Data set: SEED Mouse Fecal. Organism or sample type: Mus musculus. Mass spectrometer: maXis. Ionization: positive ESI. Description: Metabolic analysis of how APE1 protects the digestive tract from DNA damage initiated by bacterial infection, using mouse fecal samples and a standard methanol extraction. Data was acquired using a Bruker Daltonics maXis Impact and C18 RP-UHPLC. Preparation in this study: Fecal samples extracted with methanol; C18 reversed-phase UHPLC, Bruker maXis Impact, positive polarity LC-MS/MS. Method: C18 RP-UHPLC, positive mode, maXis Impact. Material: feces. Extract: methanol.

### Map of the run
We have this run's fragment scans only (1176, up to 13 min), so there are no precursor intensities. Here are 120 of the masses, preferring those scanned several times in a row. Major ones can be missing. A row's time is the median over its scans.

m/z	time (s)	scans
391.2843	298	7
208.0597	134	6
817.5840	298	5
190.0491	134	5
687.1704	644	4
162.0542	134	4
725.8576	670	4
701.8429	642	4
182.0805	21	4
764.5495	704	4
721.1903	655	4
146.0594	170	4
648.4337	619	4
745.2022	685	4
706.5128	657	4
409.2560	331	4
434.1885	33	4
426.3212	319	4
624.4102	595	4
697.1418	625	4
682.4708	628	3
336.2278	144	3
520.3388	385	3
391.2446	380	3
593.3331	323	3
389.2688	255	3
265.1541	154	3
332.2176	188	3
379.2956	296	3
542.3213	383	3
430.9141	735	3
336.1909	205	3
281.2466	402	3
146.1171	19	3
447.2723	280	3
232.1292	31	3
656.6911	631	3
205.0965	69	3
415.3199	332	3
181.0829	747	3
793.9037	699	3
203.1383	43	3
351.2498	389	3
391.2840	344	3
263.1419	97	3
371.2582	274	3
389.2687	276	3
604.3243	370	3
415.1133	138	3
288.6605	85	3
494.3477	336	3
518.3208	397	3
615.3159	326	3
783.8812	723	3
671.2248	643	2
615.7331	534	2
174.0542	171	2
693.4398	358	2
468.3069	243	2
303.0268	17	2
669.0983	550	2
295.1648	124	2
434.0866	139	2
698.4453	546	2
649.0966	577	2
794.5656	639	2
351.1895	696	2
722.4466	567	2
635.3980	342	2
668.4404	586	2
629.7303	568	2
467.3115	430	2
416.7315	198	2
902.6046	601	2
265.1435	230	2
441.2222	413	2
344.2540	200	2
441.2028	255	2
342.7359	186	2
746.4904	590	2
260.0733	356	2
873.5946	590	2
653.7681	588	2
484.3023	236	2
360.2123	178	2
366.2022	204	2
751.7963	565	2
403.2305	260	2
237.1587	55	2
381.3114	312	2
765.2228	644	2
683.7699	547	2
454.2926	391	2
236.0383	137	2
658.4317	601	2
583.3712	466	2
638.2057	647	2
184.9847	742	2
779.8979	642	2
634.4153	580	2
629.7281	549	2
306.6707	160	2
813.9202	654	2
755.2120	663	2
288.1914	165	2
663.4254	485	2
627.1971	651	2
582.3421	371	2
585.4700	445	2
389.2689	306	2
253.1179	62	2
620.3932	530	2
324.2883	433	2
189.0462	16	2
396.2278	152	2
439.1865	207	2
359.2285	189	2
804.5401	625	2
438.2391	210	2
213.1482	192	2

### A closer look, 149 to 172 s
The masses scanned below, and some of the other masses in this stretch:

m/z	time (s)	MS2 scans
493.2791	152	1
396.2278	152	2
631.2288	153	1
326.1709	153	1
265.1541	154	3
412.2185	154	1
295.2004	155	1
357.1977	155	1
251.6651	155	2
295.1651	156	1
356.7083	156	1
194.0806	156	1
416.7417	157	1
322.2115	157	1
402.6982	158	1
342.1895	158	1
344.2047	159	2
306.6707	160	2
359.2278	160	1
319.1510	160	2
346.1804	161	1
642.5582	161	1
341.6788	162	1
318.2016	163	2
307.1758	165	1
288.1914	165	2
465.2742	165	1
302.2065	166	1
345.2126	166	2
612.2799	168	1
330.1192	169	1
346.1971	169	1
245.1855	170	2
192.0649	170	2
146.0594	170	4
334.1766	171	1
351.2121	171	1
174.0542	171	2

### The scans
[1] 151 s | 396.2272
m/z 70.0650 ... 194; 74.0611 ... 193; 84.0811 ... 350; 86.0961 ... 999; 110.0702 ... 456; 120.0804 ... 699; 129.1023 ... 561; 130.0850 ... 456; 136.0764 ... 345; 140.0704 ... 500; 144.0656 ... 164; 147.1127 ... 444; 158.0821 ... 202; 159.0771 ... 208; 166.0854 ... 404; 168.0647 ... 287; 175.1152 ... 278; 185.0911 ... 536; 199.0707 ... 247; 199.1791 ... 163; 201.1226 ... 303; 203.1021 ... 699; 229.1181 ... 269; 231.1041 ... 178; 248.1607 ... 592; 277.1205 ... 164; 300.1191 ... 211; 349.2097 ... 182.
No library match. No confident formula. By mass alone: 140.0704 C7H10NO2+, 129.1023 C6H13N2O+, 120.0804 C8H10N+, 110.0702 C5H8N3+, 86.0961 C5H12N+.

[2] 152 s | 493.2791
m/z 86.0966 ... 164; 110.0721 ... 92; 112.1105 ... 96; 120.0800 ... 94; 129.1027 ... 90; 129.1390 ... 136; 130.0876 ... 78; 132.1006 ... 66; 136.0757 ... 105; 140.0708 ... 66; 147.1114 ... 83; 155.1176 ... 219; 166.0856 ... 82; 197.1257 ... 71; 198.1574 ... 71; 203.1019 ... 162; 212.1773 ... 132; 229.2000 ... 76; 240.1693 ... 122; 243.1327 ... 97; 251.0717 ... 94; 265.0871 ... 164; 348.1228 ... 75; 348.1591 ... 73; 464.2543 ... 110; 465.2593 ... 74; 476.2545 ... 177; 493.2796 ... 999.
Tentatively O=C1C2c3cc(ccc3OC2c2ccc(O)cc2)C2CC(O)=NCCCN1CCCCNCCCN2 or a related isomer (C28H36N4O4, [M+H]+). A better scan would help confirm this.
Possible structures for C28H36N4O4 [M+H]+ (probability):
34% O=C1C2c3cc(ccc3OC2c2ccc(O)cc2)C2CC(O)=NCCCN1CCCCNCCCN2
10% O=C1CC2NCCCNCCCCN(CCCN1)C(=O)C1c3c(cccc32)OC1c1ccc(O)cc1
5% O=C1CC2NCCCNCCCCN(CCCN1)C(=O)C=Cc1ccc(O)c(c1)Oc1ccc2cc1
51% none of these

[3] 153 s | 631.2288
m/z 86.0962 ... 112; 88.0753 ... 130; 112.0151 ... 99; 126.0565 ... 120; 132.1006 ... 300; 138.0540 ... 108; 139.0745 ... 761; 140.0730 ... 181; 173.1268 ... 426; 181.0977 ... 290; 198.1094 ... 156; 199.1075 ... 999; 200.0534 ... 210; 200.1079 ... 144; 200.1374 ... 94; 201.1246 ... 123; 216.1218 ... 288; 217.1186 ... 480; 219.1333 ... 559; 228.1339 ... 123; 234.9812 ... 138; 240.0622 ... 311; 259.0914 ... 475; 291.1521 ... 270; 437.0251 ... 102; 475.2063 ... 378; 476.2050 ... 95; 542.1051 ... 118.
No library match. No confident formula. By mass alone: 88.0753 C4H10NO+, 86.0962 C5H12N+.

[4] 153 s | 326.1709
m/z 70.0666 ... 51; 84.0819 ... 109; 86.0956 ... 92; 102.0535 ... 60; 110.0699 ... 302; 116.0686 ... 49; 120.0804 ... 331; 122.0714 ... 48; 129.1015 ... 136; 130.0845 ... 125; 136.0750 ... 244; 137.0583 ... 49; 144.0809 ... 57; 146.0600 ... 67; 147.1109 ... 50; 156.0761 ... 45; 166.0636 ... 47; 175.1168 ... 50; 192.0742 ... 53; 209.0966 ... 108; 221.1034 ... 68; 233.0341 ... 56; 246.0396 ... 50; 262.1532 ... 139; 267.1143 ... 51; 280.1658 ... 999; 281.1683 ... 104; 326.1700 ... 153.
Fragments: 280.1658 C14H22N3O3+, 262.1532 C14H20N3O2+, 136.0750 C8H10NO+, 129.1015 C6H13N2O+, 120.0804 C8H10N+, 110.0699 C5H8N3+. Best ion formula, uncertain: C15H24N3O5+. Class: Carboxylic acids and derivatives.

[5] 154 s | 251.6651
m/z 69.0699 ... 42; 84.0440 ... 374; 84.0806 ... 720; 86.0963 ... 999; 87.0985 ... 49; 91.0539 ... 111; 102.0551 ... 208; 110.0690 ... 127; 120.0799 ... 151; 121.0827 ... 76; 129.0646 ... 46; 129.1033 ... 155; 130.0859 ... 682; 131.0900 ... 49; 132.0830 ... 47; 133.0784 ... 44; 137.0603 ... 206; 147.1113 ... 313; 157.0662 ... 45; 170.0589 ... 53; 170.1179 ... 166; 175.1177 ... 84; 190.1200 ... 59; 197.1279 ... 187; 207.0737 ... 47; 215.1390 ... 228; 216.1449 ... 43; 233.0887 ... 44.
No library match. No confident formula.

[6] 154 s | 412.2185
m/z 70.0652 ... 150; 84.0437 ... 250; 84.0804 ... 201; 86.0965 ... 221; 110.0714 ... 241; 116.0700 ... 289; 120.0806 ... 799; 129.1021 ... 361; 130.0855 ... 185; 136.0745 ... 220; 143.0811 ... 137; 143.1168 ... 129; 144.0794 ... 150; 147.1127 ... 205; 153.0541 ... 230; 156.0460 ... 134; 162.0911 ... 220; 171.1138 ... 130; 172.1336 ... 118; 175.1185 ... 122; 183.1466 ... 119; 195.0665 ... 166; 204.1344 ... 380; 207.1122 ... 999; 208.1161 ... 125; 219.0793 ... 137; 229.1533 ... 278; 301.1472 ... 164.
Peaks explained: 207.1122 C11H15N2O2+, 204.1344 C8H18N3O3+, 120.0806 C8H10N+. Best ion formula, uncertain: C18H30N5O6+.

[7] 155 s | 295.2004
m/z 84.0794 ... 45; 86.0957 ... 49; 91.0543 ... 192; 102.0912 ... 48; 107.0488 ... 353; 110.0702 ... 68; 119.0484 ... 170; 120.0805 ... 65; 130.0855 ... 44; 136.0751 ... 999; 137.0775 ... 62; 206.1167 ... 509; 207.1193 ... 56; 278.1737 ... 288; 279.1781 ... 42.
The ion is C16H27N2O3+. A better scan would help confirm this.

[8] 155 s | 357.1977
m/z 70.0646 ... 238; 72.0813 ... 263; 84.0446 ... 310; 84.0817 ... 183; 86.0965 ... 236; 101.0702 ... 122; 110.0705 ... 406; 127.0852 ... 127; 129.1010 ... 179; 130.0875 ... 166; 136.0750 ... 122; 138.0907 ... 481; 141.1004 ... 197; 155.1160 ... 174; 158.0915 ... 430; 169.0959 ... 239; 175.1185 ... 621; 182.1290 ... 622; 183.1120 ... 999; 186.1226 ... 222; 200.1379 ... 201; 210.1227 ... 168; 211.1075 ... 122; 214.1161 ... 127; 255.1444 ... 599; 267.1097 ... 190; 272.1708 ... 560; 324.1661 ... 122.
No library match. No confident formula. By mass alone: 110.0705 C5H8N3+, 86.0965 C5H12N+, 84.0446 C4H6NO+, 72.0813 C4H10N+, 70.0646 C4H8N+.

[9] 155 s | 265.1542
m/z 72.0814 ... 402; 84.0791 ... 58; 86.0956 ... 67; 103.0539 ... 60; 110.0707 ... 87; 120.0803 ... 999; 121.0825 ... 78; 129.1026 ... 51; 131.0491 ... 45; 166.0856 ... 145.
Likely formula C14H20N2O3 ([M+H]+, ion C14H21N2O3+). Class: Carboxylic acids and derivatives.

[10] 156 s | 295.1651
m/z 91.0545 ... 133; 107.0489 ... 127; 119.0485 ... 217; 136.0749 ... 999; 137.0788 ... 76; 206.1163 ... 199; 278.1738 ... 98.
Fragment formulas: 136.0749 C8H10NO+, 119.0485 C8H7O+, 107.0489 C7H7O+, 91.0545 C7H7+. C15H22N2O4, [M+H]+: H-Tyr-Ile-OH or an isomer (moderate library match). CCC(C)C(NC(=O)C(N)Cc1ccc(O)cc1)C(=O)O Could also be H-Tyr-Leu-OH (CC(C)CC(NC(=O)C(N)Cc1ccc(O)cc1)C(=O)O). Compound class: Organic acids and derivatives / Carboxylic acids and derivatives.

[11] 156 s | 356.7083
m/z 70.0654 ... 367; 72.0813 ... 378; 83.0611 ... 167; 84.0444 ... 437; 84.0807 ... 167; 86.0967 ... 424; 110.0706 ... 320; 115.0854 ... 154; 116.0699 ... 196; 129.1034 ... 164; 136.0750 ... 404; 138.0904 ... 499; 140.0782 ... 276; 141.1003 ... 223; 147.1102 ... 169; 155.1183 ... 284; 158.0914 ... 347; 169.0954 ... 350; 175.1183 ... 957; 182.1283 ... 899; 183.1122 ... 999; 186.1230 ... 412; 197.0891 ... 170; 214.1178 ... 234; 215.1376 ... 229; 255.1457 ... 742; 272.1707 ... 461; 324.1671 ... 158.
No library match. No confident formula. By mass alone: 155.1183 C8H15N2O+, 86.0967 C5H12N+, 84.0444 C4H6NO+, 72.0813 C4H10N+, 70.0654 C4H8N+.

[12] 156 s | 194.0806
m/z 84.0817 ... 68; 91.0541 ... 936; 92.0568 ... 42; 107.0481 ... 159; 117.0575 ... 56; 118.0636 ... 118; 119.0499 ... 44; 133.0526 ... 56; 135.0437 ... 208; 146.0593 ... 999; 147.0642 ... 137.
Assigned product ions: 146.0593 C9H8NO+, 135.0437 C8H7O2+, 107.0481 C7H7O+, 91.0541 C7H7+. The ion is C10H12NO3+.

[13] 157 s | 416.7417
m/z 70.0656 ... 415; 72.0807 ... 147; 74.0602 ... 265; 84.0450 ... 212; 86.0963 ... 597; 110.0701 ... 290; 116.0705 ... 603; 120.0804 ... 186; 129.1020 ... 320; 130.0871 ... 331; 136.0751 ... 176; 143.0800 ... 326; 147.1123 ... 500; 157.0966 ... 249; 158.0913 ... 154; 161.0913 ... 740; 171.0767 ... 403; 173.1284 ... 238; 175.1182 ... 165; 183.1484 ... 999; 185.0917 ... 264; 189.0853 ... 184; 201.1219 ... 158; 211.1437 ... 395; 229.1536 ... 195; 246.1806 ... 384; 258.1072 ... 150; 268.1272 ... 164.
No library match. No confident formula. By mass alone: 116.0705 C5H10NO2+, 110.0701 C5H8N3+, 86.0963 C5H12N+, 74.0602 C3H8NO+, 70.0656 C4H8N+.

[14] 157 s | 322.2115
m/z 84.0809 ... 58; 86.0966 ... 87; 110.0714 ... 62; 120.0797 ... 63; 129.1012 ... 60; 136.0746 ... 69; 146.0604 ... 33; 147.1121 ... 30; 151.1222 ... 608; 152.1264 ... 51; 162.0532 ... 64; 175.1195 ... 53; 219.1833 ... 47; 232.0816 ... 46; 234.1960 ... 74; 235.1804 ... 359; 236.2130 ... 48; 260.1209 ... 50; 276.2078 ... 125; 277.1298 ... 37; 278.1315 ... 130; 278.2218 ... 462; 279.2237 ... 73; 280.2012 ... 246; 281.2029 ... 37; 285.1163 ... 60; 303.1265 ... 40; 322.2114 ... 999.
The ion is C17H28N3O3+. A better scan would help confirm this.

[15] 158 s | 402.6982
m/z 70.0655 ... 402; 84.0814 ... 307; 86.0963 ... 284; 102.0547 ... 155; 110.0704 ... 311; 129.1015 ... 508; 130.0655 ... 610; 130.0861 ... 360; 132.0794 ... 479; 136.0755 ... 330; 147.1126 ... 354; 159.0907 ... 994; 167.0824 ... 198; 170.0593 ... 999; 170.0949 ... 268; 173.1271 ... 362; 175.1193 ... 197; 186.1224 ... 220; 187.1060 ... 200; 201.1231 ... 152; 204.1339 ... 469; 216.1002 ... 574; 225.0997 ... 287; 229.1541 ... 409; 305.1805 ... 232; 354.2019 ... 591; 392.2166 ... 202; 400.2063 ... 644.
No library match. No confident formula. By mass alone: 159.0907 C10H11N2+, 136.0755 C8H10NO+, 130.0861 C6H12NO2+, 130.0655 C9H8N+, 70.0655 C4H8N+.

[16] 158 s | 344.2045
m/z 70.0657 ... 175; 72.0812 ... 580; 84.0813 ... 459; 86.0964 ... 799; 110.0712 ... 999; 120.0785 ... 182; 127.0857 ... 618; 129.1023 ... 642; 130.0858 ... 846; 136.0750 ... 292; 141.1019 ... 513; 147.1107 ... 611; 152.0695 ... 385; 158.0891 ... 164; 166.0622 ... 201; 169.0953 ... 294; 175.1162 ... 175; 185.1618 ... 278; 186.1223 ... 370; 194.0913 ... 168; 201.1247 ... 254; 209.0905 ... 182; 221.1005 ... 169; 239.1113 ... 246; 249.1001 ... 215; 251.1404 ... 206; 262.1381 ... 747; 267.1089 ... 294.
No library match. No confident formula. By mass alone: 129.1023 C6H13N2O+, 86.0964 C5H12N+, 84.0813 C5H10N+, 72.0812 C4H10N+, 70.0657 C4H8N+.

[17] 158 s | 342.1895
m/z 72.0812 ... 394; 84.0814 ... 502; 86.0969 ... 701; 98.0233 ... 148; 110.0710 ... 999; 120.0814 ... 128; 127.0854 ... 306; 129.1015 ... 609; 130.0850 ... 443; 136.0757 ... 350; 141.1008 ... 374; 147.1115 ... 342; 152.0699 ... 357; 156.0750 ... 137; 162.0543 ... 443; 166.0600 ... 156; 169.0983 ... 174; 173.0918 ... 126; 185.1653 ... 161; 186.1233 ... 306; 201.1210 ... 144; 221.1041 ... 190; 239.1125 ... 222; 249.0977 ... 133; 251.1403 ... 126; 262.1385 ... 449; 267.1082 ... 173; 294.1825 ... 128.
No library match. No confident formula. By mass alone: 147.1115 C6H15N2O2+, 136.0757 C8H10NO+, 86.0969 C5H12N+, 84.0814 C5H10N+, 72.0812 C4H10N+.

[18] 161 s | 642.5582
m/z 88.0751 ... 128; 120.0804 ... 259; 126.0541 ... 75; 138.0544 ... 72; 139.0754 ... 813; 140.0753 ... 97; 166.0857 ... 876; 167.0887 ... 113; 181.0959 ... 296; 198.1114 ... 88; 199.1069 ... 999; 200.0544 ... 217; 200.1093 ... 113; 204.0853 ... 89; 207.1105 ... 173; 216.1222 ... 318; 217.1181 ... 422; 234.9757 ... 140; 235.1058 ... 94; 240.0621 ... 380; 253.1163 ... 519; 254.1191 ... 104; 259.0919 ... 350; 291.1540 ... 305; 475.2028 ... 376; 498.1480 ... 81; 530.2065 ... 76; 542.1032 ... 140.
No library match. No confident formula. By mass alone: 120.0804 C8H10N+, 88.0751 C4H10NO+.

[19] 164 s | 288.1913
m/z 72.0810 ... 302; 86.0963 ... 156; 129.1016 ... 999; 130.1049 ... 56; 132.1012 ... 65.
Peaks explained: 129.1016 C6H13N2O+, 72.0810 C4H10N+. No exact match. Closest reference: ValylIsoleucine, CCC(C)C(NC(=O)C(N)C(C)C)C(=O)O ([M+H]+ 231.1703), shifted by +57.0215 (+C2H3NO). Formula C13H25N3O4, [M+H]+. The link is tentative.

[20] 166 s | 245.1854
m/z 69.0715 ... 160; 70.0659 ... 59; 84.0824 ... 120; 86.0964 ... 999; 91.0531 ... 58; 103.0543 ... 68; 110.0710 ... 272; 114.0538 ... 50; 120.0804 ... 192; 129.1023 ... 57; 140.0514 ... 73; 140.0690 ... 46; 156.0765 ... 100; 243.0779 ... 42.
Fragments: 129.1023 C6H13N2O+, 120.0804 C8H10N+, 103.0543 C8H7+, 91.0531 C7H7+, 86.0964 C5H12N+, 70.0659 C4H8N+. Likely formula C12H24N2O3 ([M+H]+, ion C12H25N2O3+). Class: Carboxylic acids and derivatives.

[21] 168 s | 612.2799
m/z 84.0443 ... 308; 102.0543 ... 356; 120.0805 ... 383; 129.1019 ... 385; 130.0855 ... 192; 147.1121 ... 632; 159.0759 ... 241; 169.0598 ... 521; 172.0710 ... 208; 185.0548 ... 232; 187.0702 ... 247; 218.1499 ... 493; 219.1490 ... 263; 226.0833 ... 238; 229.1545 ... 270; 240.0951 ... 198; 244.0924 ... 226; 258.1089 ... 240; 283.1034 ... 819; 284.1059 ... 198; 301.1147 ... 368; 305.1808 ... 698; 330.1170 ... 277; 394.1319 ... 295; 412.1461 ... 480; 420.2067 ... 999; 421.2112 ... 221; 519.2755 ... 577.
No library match. No confident formula. By mass alone: 169.0598 C7H9N2O3+, 147.1121 C6H15N2O2+, 120.0805 C8H10N+, 102.0543 C4H8NO2+, 84.0443 C4H6NO+.

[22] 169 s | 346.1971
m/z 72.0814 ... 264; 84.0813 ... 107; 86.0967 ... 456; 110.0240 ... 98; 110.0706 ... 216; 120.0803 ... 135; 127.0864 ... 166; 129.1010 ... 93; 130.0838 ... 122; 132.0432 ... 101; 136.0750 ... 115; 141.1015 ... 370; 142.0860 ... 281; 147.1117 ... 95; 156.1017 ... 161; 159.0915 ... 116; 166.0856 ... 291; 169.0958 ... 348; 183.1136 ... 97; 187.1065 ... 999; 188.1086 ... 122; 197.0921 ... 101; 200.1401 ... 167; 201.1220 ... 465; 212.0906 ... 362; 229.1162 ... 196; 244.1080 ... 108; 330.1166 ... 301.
Assigned product ions: 201.1220 C9H17N2O3+, 187.1065 C8H15N2O3+, 86.0967 C5H12N+. Tentatively Leu-Asp-Val, CC(C)CC(N)C(=O)NC(CC(=O)O)C(=O)NC(C(=O)O)C(C)C or a related isomer (C15H27N3O6, [M+H]+).

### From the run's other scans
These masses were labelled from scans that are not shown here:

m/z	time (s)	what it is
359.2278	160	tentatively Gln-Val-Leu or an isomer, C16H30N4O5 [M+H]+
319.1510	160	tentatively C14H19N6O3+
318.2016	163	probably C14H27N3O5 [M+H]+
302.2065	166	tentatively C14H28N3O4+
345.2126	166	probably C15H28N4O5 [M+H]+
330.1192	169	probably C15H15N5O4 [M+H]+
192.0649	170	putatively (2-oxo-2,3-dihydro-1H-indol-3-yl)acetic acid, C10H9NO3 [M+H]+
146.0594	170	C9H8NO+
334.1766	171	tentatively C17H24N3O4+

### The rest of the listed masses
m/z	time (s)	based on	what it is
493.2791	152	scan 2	tentatively O=C1C2c3cc(ccc3OC2c2ccc(O)cc2)C2CC(O)=NCCCN1CCCCNCCCN2 or an isomer, C28H36N4O4 [M+H]+
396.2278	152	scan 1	unknown
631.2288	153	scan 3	unknown
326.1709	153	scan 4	tentatively C15H24N3O5+
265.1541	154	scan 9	probably C14H20N2O3 [M+H]+
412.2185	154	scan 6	tentatively C18H30N5O6+
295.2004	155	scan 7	probably C16H27N2O3+
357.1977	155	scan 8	unknown
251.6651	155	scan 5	unknown
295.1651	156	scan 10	tentatively H-Tyr-Ile-OH or an isomer, C15H22N2O4 [M+H]+
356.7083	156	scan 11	unknown
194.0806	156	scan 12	C10H12NO3+
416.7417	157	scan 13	unknown
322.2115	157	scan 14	probably C17H28N3O3+
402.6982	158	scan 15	unknown
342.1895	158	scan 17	unknown
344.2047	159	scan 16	unknown
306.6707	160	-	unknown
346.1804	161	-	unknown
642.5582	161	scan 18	unknown
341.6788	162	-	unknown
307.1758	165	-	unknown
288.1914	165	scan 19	probably C13H25N3O4 [M+H]+
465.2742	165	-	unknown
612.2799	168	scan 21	unknown
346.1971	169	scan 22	tentatively Leu-Asp-Val or an isomer, C15H27N3O6 [M+H]+
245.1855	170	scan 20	probably C12H24N2O3 [M+H]+
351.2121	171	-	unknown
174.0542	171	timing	probably [M+H-H2O]+ of the molecule that gives 192.0649 (putatively (2-oxo-2,3-dihydro-1H-indol-3-yl)acetic acid)

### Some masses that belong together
- At 170 s, 2 masses probably come from one molecule, putatively (2-oxo-2,3-dihydro-1H-indol-3-yl)acetic acid (C10H9NO3): 192.0649 [M+H]+ and 174.0542 [M+H-H2O]+.